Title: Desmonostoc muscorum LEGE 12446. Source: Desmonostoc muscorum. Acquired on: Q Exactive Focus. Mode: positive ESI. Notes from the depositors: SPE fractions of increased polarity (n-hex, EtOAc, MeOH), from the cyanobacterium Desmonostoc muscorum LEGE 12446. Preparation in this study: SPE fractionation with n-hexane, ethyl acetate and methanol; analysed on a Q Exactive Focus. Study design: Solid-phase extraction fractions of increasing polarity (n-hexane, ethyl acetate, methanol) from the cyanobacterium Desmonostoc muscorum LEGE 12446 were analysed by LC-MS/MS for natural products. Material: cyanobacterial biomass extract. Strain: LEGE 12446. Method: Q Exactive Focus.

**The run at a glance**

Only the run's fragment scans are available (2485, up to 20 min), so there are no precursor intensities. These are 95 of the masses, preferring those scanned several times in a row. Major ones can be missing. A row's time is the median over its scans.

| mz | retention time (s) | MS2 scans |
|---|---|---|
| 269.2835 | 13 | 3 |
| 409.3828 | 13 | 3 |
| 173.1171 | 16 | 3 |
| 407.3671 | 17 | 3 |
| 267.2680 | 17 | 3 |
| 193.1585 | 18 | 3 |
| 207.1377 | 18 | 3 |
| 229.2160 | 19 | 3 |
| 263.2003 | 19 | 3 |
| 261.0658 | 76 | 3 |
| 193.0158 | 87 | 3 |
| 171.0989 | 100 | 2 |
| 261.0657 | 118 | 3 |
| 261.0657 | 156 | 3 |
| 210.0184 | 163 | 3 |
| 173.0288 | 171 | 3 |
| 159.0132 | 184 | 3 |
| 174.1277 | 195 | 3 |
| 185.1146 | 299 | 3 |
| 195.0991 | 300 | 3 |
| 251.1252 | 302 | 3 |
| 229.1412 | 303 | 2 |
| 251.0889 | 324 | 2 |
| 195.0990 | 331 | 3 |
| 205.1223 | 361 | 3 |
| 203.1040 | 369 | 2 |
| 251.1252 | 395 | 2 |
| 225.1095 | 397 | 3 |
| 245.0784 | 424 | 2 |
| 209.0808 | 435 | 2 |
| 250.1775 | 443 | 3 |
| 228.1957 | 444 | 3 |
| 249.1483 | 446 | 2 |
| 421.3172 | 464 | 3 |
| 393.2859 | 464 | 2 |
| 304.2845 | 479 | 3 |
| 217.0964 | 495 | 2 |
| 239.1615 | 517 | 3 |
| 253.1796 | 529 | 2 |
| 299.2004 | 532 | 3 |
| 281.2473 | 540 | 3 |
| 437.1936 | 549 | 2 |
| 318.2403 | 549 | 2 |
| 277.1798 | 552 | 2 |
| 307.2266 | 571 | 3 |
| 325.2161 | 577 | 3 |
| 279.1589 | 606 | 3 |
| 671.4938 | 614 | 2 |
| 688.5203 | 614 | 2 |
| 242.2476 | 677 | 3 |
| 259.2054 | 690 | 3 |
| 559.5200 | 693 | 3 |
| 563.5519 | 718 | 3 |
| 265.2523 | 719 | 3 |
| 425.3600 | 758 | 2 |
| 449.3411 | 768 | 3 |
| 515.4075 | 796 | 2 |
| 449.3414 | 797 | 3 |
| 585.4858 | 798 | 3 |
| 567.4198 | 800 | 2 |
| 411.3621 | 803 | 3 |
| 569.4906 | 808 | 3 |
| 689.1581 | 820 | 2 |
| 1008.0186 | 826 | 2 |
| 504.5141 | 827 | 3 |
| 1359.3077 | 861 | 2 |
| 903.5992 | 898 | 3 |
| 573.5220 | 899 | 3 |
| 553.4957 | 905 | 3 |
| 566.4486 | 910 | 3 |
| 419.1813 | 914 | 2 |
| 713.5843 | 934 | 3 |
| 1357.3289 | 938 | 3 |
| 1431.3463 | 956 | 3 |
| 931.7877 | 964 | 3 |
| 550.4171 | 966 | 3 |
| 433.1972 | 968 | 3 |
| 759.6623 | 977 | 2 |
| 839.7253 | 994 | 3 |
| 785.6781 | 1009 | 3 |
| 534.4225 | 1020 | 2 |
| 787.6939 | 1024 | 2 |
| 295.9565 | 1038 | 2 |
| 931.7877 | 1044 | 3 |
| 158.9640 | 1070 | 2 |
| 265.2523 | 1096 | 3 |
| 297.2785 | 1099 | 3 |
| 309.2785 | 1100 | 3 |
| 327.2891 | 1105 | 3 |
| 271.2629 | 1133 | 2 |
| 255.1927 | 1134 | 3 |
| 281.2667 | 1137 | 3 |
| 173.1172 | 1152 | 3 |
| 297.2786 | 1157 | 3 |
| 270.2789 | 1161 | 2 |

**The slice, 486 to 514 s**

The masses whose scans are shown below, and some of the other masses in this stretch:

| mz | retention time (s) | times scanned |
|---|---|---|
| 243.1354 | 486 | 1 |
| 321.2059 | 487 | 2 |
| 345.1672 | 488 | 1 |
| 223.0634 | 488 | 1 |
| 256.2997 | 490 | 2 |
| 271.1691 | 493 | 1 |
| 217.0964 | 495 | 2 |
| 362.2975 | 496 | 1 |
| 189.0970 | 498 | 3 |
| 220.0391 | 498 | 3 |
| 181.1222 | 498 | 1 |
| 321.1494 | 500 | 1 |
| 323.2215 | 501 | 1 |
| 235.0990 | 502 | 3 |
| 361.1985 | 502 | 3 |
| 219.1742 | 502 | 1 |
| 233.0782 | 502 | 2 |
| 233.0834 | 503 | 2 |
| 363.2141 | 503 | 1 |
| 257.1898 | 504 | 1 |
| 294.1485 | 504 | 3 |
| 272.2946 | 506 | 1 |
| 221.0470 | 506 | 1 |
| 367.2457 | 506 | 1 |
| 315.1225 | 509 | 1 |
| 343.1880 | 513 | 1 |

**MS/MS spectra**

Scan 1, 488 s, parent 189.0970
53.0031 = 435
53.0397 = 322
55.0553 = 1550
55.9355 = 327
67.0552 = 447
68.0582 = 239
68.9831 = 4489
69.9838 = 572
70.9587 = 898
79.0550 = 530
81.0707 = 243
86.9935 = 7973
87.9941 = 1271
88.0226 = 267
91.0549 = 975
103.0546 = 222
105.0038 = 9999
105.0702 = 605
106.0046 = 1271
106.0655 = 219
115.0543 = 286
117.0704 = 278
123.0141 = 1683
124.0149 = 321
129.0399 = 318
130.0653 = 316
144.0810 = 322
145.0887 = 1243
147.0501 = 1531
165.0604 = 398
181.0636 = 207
Precursor loses C3H6 to 147.0501. No confident formula. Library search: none.

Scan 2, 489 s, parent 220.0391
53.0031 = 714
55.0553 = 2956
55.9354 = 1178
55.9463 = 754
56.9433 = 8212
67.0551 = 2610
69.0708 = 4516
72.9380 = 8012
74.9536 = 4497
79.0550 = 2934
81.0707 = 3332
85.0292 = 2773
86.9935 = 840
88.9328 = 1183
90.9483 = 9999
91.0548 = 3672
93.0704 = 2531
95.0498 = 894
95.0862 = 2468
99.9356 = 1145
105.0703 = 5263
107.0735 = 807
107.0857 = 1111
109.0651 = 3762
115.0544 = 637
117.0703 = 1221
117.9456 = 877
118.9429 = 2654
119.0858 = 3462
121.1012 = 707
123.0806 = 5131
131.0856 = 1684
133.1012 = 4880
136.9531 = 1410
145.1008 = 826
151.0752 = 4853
Likely inorganic or metal-containing ion. This scan alone may not settle the call. Confidence 0.78.

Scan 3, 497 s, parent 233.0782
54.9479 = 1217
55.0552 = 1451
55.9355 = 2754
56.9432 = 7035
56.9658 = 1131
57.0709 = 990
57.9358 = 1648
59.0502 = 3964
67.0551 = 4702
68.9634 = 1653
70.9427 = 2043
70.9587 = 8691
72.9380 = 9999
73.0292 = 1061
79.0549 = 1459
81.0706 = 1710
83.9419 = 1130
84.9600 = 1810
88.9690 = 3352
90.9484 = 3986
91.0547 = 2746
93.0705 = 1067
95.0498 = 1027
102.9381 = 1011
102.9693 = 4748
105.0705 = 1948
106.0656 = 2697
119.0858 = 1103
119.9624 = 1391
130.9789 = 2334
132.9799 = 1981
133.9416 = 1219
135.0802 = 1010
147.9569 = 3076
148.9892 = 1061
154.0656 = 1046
Likely formula C11H14O4 ([M+Na]+, ion C11H14NaO4+). Much of the strong signal is not assigned to this ion.

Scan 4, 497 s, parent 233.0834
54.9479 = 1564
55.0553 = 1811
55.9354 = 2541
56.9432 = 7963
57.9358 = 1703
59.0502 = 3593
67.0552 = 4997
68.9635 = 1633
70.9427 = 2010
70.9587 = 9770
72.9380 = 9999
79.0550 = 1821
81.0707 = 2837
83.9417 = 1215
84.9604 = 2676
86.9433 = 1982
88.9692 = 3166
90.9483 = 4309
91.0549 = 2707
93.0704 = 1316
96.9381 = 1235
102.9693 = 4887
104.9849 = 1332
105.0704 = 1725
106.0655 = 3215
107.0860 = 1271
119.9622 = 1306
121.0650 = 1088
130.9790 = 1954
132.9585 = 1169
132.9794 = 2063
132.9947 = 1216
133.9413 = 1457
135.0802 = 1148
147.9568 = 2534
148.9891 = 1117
Likely iron adduct ion: FeC9H21O3+. Confidence 0.85.

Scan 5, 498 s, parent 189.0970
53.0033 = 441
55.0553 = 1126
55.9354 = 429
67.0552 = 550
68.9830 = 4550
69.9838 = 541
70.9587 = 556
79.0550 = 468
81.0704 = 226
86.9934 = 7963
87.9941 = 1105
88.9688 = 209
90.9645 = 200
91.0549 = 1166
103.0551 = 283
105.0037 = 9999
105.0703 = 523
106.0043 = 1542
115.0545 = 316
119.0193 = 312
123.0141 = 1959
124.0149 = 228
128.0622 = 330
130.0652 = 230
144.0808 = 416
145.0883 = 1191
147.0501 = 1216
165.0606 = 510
Precursor loses C3H6 to 147.0501. No confident formula. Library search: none.

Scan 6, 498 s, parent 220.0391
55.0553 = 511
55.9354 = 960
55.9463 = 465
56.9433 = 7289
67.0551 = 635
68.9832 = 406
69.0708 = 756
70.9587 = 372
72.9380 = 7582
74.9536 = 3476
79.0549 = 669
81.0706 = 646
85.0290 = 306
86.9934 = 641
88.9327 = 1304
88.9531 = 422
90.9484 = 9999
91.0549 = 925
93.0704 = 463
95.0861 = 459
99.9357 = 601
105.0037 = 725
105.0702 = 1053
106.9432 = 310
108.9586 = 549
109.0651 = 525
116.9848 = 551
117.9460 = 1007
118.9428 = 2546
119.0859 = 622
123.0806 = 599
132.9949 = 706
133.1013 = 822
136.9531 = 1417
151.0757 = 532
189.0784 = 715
Likely inorganic or metal-containing ion. Confidence 0.80.

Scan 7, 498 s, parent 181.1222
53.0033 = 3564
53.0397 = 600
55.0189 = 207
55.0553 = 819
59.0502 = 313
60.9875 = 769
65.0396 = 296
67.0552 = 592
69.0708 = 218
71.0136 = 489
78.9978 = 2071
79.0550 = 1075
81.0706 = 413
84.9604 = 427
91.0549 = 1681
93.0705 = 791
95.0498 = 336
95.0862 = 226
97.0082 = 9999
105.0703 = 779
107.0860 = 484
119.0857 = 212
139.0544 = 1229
Likely formula C11H16O2 ([M+H]+, ion C11H17O2+). Much of the strong signal is not assigned to this ion.

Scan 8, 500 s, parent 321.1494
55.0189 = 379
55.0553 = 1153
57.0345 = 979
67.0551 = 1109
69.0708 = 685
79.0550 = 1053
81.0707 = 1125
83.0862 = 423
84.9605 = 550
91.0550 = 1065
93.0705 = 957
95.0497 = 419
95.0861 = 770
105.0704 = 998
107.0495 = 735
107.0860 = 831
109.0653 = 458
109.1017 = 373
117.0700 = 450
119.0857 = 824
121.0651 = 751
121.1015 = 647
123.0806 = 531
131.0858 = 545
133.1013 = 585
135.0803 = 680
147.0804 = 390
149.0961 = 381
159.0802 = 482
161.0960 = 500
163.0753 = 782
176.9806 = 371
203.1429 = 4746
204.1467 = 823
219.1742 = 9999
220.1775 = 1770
Fragments with one fitting formula: 131.0858 C10H11+, 121.1015 C9H13+, 121.0651 C8H9O+, 119.0857 C9H11+, 107.0860 C8H11+, 107.0495 C7H7O+, 105.0704 C8H9+, 95.0861 C7H11+, 93.0705 C7H9+, 91.0550 C7H7+, 81.0707 C6H9+, 79.0550 C6H7+, 69.0708 C5H9+, 67.0551 C5H7+. No confident formula. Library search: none.

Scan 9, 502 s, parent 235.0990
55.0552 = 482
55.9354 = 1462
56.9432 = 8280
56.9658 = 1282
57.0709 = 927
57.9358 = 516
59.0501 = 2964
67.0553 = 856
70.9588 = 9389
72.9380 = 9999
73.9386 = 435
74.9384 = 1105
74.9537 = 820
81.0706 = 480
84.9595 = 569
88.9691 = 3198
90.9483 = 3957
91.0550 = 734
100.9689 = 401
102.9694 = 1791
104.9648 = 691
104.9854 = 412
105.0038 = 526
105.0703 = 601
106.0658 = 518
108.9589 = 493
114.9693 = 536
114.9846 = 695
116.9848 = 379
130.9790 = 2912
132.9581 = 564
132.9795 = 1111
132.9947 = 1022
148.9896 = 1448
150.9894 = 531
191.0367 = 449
Likely iron adduct ion: FeC9H23O3+. Confidence 0.78.

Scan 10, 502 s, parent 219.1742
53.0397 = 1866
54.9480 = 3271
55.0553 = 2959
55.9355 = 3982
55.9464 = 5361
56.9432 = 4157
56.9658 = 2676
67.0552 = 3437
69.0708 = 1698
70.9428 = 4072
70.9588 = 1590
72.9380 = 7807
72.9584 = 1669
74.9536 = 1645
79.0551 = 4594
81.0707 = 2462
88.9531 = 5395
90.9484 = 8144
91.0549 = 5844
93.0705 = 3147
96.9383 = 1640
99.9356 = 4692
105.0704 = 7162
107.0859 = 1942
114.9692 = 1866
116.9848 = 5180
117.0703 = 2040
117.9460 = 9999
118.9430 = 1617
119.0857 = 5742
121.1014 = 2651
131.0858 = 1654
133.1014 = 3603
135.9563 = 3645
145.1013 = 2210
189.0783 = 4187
The ion is C15H23O+. Much of the strong signal is not assigned to this ion.

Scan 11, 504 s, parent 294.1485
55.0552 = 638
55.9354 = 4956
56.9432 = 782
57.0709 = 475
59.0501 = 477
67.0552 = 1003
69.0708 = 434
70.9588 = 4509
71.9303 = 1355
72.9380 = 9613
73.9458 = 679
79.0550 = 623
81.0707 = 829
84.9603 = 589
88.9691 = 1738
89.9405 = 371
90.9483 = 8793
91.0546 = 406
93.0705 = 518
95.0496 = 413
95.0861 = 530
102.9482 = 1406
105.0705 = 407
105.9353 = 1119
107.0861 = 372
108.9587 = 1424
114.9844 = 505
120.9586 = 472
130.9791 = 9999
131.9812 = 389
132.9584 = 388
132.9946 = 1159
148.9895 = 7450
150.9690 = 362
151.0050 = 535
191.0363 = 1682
Likely iron adduct ion: FeC13H29NONa+. Confidence 0.71.

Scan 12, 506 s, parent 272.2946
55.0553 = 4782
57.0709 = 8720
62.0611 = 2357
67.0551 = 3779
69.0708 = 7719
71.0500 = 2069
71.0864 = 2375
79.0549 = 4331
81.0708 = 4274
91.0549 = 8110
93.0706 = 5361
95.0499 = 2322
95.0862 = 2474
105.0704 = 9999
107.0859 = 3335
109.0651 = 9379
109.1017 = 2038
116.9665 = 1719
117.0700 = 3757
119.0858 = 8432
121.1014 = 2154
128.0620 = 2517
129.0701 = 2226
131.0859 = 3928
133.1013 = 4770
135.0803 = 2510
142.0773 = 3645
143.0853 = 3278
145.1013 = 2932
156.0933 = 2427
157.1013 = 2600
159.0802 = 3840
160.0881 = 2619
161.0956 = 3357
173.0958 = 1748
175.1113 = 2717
Ion formula probably C17H38NO+. This spectrum alone may not be enough to confirm it.

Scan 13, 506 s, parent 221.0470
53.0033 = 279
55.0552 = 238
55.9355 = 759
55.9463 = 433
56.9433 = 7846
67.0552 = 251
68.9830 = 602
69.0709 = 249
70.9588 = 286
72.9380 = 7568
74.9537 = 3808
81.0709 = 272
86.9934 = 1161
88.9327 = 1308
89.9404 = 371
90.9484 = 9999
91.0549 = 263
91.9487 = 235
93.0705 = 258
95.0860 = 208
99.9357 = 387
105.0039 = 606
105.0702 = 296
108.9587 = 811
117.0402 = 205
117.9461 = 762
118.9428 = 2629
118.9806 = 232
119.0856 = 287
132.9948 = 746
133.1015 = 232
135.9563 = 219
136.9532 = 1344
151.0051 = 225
Likely inorganic or metal-containing ion. Confidence 0.80.

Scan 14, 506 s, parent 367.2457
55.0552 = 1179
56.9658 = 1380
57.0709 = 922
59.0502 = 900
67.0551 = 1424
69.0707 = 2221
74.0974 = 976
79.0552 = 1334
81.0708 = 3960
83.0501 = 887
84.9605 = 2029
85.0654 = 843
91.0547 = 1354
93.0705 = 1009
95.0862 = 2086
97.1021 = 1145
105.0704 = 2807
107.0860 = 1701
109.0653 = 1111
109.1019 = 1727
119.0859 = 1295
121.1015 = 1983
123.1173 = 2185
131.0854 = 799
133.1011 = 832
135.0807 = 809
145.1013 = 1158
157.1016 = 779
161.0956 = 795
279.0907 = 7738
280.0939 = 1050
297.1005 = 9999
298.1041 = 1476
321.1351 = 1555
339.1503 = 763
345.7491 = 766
Fragments with one fitting formula: 157.1016 C12H13+, 123.1173 C9H15+, 121.1015 C9H13+, 119.0859 C9H11+, 109.1019 C8H13+, 109.0653 C7H9O+, 107.0860 C8H11+, 105.0704 C8H9+, 97.1021 C7H13+, 95.0862 C7H11+, 93.0705 C7H9+, 91.0547 C7H7+, 85.0654 C5H9O+, 83.0501 C5H7O+, 81.0708 C6H9+, 79.0552 C6H7+, 74.0974 C4H12N+, 69.0707 C5H9+, 67.0551 C5H7+. No confident formula. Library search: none.

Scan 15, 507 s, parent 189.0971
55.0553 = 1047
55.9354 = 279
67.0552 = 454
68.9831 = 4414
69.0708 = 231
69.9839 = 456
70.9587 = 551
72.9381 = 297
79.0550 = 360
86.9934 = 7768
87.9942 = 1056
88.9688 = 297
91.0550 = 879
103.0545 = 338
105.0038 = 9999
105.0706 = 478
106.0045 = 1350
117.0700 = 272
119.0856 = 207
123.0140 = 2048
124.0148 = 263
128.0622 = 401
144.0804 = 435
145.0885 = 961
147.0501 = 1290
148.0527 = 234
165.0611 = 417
Precursor loses C3H6 to 147.0501. No confident formula. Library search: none.

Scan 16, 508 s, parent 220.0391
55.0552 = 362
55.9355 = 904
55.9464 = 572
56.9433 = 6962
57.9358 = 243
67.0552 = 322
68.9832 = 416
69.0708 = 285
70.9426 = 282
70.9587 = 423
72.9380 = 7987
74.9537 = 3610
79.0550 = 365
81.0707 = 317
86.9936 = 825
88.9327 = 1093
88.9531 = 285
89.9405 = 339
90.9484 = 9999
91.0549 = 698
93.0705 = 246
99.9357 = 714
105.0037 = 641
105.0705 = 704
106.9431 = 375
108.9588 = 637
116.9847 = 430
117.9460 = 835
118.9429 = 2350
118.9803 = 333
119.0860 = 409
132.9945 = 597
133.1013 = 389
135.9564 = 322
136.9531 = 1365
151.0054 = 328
Likely inorganic or metal-containing ion. Confidence 0.80.

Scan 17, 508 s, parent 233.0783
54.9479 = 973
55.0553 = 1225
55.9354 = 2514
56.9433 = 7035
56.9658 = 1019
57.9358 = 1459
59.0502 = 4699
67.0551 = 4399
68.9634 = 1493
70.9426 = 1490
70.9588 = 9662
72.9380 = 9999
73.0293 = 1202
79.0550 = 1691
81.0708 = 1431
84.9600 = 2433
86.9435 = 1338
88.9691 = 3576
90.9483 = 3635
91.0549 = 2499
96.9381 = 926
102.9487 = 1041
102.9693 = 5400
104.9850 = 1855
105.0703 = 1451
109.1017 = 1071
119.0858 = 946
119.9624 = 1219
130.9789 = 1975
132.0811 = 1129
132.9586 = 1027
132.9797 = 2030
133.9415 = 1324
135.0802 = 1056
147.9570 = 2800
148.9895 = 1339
Likely formula C11H14O4 ([M+Na]+, ion C11H14NaO4+). Much of the strong signal is not assigned to this ion.

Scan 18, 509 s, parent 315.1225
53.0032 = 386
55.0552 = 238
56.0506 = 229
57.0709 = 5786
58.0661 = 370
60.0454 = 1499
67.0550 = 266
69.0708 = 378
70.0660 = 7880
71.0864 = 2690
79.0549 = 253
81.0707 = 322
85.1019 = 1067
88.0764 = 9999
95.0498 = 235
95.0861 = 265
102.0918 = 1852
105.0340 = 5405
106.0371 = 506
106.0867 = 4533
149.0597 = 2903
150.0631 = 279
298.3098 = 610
Fragments with one fitting formula: 106.0867 C4H12NO2+, 102.0918 C5H12NO+, 88.0764 C4H10NO+, 85.1019 C6H13+, 71.0864 C5H11+, 70.0660 C4H8N+. Often a marker: 70.0660 (proline immonium); isomers are possible. No confident formula. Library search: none.

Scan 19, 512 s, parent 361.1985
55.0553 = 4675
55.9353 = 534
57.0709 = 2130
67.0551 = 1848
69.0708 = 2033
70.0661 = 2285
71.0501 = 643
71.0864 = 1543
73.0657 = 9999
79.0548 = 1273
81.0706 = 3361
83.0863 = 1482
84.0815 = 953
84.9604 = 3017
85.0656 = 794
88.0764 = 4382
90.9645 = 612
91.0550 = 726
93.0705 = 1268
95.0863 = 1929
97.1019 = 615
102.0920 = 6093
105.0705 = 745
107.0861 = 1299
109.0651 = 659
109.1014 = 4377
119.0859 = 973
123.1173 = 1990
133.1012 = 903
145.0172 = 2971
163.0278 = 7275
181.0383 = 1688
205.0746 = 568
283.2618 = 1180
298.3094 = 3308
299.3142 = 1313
Fragments with one fitting formula: 123.1173 C9H15+, 119.0859 C9H11+, 109.1014 C8H13+, 109.0651 C7H9O+, 107.0861 C8H11+, 105.0705 C8H9+, 102.0920 C5H12NO+, 97.1019 C7H13+, 95.0863 C7H11+, 93.0705 C7H9+, 91.0550 C7H7+, 88.0764 C4H10NO+, 85.0656 C5H9O+, 84.0815 C5H10N+, 83.0863 C6H11+, 81.0706 C6H9+, 79.0548 C6H7+, 73.0657 C4H9O+, 71.0864 C5H11+, 71.0501 C4H7O+, 70.0661 C4H8N+, 69.0708 C5H9+, 67.0551 C5H7+. Often a marker: 70.0661 (proline immonium); isomers are possible. No confident formula. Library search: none.

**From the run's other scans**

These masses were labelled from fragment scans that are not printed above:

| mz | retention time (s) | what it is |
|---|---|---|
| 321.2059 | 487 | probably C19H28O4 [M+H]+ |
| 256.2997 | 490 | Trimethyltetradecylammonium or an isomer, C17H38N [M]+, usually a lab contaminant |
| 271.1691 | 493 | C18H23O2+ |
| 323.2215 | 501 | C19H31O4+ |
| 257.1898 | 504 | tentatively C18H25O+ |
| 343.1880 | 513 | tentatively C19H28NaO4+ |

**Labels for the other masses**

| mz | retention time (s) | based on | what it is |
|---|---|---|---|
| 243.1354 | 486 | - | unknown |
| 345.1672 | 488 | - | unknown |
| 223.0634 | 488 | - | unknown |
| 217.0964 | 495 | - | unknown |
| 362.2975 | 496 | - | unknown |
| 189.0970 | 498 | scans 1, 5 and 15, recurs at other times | unknown (perhaps background, or a peak's tail) |
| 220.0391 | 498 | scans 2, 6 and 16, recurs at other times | probably an inorganic or metal-containing ion (perhaps background, or a peak's tail) |
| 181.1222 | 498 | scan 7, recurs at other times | probably C11H16O2 [M+H]+ (the spectrum may be mixed) (perhaps background, or a peak's tail) |
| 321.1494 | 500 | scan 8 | unknown |
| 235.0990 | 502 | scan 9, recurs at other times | probably an iron adduct ion (perhaps background, or a peak's tail) |
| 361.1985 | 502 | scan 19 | unknown |
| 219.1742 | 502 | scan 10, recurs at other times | probably C15H23O+ (the spectrum may be mixed) (perhaps background, or a peak's tail) |
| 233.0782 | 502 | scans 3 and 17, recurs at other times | probably C11H14O4 [M+Na]+ (the spectrum may be mixed) (perhaps background, or a peak's tail) |
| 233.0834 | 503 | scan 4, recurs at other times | probably an iron adduct ion (perhaps background, or a peak's tail) |
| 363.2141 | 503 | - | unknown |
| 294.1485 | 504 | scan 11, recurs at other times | probably an iron adduct ion (perhaps background, or a peak's tail) |
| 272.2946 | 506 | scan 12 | tentatively C17H38NO+ |
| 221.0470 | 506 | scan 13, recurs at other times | probably an inorganic or metal-containing ion (perhaps background, or a peak's tail) |
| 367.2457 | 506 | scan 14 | unknown |
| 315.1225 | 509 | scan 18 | unknown |